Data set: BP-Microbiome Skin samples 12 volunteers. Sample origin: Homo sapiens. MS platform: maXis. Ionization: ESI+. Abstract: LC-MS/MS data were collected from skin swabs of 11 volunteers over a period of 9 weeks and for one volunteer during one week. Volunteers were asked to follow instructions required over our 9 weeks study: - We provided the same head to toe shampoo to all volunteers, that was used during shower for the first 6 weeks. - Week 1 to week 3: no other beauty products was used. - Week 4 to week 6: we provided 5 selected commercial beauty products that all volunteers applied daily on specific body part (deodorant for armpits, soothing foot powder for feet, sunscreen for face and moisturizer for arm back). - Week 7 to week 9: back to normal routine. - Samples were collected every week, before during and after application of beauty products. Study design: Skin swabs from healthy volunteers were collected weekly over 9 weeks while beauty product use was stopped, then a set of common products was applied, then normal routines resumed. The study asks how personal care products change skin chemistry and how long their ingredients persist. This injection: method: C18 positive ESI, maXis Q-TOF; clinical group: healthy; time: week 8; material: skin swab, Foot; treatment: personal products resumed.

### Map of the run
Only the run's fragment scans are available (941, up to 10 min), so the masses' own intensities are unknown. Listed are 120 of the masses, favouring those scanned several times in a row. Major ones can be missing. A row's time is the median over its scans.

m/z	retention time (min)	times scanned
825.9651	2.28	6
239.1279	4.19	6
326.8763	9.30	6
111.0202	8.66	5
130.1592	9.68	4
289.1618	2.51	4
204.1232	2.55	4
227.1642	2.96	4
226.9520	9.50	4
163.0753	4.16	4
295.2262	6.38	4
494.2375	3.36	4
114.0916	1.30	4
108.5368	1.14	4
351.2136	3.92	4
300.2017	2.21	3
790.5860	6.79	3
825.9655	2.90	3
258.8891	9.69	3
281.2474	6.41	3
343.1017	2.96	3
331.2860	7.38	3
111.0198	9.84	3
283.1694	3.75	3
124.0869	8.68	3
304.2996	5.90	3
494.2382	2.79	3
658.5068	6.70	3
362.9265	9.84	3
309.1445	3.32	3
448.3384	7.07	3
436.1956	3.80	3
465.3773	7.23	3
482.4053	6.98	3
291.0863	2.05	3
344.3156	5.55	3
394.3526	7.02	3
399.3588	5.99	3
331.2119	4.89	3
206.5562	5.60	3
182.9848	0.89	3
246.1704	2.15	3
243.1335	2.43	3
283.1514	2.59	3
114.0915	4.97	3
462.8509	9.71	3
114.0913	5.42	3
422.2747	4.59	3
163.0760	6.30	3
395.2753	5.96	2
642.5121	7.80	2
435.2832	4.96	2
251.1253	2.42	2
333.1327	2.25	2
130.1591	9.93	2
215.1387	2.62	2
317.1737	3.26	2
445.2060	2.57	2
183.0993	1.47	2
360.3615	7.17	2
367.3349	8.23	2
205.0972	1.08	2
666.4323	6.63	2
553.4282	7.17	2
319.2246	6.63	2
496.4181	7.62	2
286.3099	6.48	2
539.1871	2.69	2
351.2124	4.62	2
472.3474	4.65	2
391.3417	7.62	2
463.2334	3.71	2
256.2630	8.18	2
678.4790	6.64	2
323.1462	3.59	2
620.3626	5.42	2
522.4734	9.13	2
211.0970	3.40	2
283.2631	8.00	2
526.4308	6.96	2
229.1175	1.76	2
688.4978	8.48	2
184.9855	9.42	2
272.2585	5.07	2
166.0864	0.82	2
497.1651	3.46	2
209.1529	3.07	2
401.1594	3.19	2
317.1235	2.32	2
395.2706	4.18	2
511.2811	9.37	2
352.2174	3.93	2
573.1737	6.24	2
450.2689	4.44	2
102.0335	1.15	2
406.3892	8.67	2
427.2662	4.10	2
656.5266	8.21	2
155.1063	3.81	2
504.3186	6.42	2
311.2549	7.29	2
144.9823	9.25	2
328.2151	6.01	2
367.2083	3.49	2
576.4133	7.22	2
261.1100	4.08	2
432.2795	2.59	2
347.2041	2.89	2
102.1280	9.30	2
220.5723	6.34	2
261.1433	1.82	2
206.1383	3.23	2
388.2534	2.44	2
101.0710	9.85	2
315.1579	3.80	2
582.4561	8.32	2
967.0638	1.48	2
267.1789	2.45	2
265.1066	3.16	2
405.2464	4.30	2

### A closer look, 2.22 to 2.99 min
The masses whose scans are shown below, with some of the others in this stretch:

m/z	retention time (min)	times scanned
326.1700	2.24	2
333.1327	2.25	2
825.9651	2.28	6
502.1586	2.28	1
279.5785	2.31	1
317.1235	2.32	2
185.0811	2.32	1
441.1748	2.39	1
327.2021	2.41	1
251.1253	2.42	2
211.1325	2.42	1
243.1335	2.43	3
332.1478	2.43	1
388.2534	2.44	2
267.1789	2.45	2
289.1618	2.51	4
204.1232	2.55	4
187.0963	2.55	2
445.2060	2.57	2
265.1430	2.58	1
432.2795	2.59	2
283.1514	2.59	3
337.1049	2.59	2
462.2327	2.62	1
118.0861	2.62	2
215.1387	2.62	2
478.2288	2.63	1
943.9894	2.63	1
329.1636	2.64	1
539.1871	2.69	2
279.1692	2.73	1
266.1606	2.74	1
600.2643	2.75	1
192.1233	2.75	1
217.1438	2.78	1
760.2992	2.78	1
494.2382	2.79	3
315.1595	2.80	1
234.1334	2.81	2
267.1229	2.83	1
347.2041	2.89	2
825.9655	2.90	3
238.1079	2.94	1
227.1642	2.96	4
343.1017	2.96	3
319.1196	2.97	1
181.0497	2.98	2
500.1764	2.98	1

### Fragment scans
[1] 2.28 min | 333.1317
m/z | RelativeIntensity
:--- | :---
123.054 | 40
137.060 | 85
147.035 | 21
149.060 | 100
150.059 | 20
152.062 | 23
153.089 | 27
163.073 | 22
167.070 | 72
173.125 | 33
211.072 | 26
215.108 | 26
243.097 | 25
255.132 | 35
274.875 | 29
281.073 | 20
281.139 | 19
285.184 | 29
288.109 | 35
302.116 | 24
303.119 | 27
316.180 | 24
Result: Ion formula probably C18H21O6+. This scan alone may not settle the call.

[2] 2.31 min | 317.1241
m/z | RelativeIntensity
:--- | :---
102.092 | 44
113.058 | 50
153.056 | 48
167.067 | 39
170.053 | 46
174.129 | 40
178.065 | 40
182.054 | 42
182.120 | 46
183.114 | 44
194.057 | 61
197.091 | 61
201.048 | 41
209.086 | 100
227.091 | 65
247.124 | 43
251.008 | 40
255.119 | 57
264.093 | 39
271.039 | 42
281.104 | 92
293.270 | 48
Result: Ion formula probably C14H21O8+. This scan alone may not settle the call. Some main peaks are unassigned, so the spectrum may be mixed.

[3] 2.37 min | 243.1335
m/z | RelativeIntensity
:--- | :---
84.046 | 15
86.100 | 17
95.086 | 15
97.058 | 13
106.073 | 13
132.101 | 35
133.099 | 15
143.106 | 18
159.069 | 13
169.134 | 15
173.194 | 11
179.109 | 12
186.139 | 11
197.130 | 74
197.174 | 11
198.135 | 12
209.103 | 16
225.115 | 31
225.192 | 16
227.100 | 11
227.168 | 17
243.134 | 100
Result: Ion C11H19N2O4+, likely [M+H]+ of C11H18N2O4; structure open.

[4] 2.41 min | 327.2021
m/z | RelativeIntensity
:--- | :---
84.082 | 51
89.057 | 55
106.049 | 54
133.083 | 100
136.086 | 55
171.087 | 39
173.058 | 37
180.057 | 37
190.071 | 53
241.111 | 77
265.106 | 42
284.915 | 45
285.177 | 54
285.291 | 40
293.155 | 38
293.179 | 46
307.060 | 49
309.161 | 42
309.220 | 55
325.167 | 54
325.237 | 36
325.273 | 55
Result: By mass alone: 106.049 C3H8NO3+, 84.082 C5H10N+. Possible markers: 84.082 (lysine or pipecolate immonium). No confident formula. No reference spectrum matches.

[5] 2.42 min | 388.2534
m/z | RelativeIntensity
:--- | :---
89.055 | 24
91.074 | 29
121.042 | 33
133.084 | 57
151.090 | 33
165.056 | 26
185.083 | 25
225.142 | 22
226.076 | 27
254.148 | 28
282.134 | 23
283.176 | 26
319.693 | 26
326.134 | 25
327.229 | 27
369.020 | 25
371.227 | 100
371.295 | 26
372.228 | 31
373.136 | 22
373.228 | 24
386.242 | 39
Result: Ion formula probably C16H38NO9+. This scan alone may not settle the call. Some main peaks are unassigned, so the spectrum may be mixed.

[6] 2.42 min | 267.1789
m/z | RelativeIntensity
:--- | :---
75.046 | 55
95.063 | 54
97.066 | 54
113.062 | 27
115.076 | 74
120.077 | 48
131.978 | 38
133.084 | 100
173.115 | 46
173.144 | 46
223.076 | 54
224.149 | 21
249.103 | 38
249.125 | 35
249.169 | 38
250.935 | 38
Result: Precursor loses H2O to 249.169. By mass alone: 97.066 C6H9O+. No confident formula. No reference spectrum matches.

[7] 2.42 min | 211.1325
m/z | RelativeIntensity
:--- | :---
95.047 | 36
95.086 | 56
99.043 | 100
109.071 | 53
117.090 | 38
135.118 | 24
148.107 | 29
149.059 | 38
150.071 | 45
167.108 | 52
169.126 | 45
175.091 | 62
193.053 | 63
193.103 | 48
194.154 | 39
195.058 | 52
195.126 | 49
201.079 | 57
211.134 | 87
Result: Ion formula probably C12H19O3+. This scan alone may not settle the call. Some main peaks are unassigned, so the spectrum may be mixed.

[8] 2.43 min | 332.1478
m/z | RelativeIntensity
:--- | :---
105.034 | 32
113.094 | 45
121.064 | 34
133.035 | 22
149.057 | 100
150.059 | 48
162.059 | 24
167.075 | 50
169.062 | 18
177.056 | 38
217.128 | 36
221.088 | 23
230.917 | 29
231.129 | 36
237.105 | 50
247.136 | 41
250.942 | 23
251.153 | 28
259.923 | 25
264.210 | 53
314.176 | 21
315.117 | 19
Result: Ion formula probably C18H22NO5+. This scan alone may not settle the call. Some main peaks are unassigned, so the spectrum may be mixed.

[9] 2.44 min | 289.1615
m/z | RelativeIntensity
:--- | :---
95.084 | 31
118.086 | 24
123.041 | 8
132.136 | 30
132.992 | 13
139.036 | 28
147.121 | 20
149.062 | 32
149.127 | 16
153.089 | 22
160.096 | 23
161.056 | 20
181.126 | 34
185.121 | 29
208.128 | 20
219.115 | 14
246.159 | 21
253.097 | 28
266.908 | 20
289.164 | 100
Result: By mass alone: 149.127 C6H17N2O2+, 118.086 C5H12NO2+. No confident formula. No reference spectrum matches.

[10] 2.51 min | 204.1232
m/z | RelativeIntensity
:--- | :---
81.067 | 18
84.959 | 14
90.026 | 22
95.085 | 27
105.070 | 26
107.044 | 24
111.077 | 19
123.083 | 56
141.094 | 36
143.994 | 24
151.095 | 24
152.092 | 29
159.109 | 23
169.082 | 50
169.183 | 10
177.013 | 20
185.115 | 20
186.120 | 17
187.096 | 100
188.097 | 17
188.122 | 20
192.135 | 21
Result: Composition C9H18NO4+; not identified further. Some main peaks are unassigned, so the spectrum may be mixed.

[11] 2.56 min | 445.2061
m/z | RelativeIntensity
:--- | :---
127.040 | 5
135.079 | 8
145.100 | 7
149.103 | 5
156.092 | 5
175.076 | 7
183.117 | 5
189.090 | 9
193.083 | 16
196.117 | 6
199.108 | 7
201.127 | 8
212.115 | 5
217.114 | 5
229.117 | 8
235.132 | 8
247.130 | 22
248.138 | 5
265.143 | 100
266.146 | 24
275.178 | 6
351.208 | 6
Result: [M+H]+ of C21H32O10; a weak lead is dihydrophaseic acid 4-O-glucoside, CC(C=CC1(O)C2(C)COC1(C)CC(OC1OC(CO)C(O)C(O)C1O)C2)=CC(=O)O or something close to it. Likely class: Prenol lipids.
Assigned peaks:
- m/z 265.143 C15H21O4+
- m/z 247.130 C15H19O3+
- m/z 235.132 C14H19O3+
- m/z 201.127 C14H17O+
- m/z 189.090 C12H13O2+
- m/z 183.117 C14H15+
- m/z 175.076 C11H11O2+
- m/z 145.100 C11H13+
- m/z 135.079 C9H11O+
- m/z 127.040 C6H7O3+

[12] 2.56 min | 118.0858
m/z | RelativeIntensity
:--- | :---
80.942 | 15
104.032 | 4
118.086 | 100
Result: Composition C5H12NO2+; not identified further. This scan alone may not settle the call.

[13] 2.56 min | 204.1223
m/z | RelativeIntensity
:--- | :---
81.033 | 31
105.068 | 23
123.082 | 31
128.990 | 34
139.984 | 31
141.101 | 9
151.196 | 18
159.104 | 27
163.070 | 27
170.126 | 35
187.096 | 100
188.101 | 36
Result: Composition C9H18NO4+; not identified further. This scan alone may not settle the call. Some main peaks are unassigned, so the spectrum may be mixed.

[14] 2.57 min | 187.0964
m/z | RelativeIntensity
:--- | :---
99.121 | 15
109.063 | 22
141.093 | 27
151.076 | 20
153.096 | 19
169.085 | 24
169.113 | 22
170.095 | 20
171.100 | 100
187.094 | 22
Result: Composition C9H15O4+; not identified further. This scan alone may not settle the call. Some main peaks are unassigned, so the spectrum may be mixed.

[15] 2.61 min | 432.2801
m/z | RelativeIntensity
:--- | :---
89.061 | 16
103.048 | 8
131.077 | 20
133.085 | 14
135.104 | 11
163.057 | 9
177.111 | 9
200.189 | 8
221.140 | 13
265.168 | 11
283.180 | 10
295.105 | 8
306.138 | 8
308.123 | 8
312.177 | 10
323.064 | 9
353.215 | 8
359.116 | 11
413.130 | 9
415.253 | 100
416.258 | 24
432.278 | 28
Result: Ion formula probably C18H42NO10+. This ion alone may not settle the call.
Assigned peaks:
- m/z 432.278 C18H42NO10+ (precursor)
- m/z 415.253 C18H39O10+
- m/z 353.215 C16H33O8+
- m/z 177.111 C8H17O4+
- m/z 133.085 C6H13O3+
- m/z 89.061 C4H9O2+

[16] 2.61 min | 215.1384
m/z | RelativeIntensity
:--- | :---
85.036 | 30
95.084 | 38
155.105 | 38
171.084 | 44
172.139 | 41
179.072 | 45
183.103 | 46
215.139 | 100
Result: Ion formula probably C10H19N2O3+. This scan alone may not settle the call.

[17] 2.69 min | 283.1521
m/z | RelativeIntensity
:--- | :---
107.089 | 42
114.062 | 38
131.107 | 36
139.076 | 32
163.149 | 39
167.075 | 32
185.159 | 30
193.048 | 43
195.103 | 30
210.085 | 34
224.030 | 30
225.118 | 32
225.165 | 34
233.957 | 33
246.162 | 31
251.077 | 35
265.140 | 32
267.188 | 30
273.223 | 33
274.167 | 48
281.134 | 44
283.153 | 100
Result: Precursor loses H2O to 265.140. By mass alone: 163.149 C12H19+. No confident formula. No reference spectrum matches.

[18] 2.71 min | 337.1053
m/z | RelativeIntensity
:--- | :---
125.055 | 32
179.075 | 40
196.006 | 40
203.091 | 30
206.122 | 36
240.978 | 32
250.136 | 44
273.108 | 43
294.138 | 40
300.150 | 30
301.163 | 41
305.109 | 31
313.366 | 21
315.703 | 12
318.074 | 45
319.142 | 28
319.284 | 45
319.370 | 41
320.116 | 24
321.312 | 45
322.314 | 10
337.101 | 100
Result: Ion formula probably C18H18NaO5+. This ion alone may not settle the call. Some main peaks are unassigned, so the spectrum may be mixed.

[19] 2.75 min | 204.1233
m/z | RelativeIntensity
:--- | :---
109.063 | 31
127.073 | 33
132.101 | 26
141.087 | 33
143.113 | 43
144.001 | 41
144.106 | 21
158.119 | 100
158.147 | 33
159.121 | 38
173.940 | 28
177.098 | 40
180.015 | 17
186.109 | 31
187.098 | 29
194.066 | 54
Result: Composition C9H18NO4+; not identified further. Some main peaks are unassigned, so the spectrum may be mixed.

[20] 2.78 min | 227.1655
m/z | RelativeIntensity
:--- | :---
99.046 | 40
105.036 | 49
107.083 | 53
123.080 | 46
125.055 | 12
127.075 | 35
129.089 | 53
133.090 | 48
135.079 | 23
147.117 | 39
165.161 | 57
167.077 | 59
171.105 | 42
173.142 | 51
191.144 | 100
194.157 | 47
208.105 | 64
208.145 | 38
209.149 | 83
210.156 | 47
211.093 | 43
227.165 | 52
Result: Composition C13H23O3+; not identified further. This scan alone may not settle the call. Some main peaks are unassigned, so the spectrum may be mixed.

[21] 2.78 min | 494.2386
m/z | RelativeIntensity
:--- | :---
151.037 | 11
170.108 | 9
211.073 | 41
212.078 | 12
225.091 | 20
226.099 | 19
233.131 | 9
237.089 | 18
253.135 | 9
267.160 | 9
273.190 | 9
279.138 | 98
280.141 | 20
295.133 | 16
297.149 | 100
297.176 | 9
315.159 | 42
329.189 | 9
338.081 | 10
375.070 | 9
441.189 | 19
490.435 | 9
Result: Ion formula probably C25H36NO9+.
Assigned peaks:
- m/z 441.189 C25H29O7+
- m/z 329.189 C24H25O+
- m/z 315.159 C19H23O4+
- m/z 297.149 C19H21O3+
- m/z 267.160 C15H23O4+
- m/z 237.089 C16H13O2+
- m/z 233.131 C18H17+
- m/z 225.091 C15H13O2+

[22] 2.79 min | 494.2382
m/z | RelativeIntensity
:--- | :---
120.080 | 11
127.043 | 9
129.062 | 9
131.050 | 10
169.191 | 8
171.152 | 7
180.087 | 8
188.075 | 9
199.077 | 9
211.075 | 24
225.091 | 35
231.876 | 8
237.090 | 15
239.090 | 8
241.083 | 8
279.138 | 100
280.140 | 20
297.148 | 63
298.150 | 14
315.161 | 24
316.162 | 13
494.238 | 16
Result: Ion formula probably C25H36NO9+. This scan alone may not settle the call.
Assigned peaks:
- m/z 494.238 C25H36NO9+ (precursor)
- m/z 316.162 C11H26NO9+
- m/z 315.161 C19H23O4+
- m/z 297.148 C19H21O3+
- m/z 239.090 C12H15O5+
- m/z 237.090 C16H13O2+
- m/z 225.091 C15H13O2+
- m/z 211.075 C14H11O2+
- m/z 199.077 C13H11O2+
- m/z 180.087 C6H14NO5+
- m/z 131.050 C9H7O+

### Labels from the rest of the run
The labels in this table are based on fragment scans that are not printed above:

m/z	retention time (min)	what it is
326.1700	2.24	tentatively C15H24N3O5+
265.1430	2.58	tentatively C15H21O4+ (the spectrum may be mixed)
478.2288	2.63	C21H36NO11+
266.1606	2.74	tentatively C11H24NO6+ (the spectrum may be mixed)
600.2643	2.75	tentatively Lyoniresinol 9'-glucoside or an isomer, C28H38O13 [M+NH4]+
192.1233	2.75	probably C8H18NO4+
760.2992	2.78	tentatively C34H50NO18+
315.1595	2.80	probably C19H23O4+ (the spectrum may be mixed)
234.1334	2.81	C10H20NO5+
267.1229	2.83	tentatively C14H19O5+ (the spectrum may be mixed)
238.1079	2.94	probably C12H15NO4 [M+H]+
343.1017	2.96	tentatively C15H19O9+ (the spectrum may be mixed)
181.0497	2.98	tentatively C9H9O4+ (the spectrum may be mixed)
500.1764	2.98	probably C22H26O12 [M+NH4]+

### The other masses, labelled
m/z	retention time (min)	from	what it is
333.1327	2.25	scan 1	tentatively C18H21O6+
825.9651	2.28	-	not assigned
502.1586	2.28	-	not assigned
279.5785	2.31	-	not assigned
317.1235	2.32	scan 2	tentatively C14H21O8+ (the spectrum may be mixed)
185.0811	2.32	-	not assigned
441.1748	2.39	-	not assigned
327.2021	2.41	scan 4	not assigned
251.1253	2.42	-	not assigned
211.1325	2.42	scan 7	tentatively C12H19O3+ (the spectrum may be mixed)
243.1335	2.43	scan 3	probably C11H18N2O4 [M+H]+
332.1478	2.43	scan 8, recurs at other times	tentatively C18H22NO5+ (the spectrum may be mixed) (perhaps background, or a peak's tail)
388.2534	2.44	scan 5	tentatively C16H38NO9+ (the spectrum may be mixed)
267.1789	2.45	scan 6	not assigned
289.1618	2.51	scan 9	not assigned
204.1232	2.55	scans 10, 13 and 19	probably C9H18NO4+ (the spectrum may be mixed)
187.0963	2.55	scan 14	probably C9H15O4+ (the spectrum may be mixed)
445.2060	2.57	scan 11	tentatively dihydrophaseic acid 4-O-glucoside or an isomer, C21H32O10 [M+H]+
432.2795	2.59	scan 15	tentatively C18H42NO10+
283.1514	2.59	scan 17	not assigned
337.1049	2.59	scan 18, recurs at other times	tentatively C18H18NaO5+ (the spectrum may be mixed) (perhaps background, or a peak's tail)
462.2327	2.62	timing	probably [M+NH4]+ of the molecule that gives 445.2060 (tentatively dihydrophaseic acid 4-O-glucoside or an isomer)
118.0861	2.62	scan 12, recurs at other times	probably C5H12NO2+ (perhaps background, or a peak's tail)
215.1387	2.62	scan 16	tentatively C10H19N2O3+
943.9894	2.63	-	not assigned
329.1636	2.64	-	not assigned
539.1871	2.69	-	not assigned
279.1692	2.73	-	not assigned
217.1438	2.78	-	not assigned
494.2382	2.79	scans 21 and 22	tentatively C25H36NO9+
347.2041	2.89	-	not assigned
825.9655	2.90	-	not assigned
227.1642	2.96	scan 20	probably C13H23O3+ (the spectrum may be mixed)
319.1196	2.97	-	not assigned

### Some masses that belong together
- At 2.57 min, 2 masses probably come from one molecule, tentatively dihydrophaseic acid 4-O-glucoside or an isomer (C21H32O10): 445.2060 [M+H]+ and 462.2327 [M+NH4]+.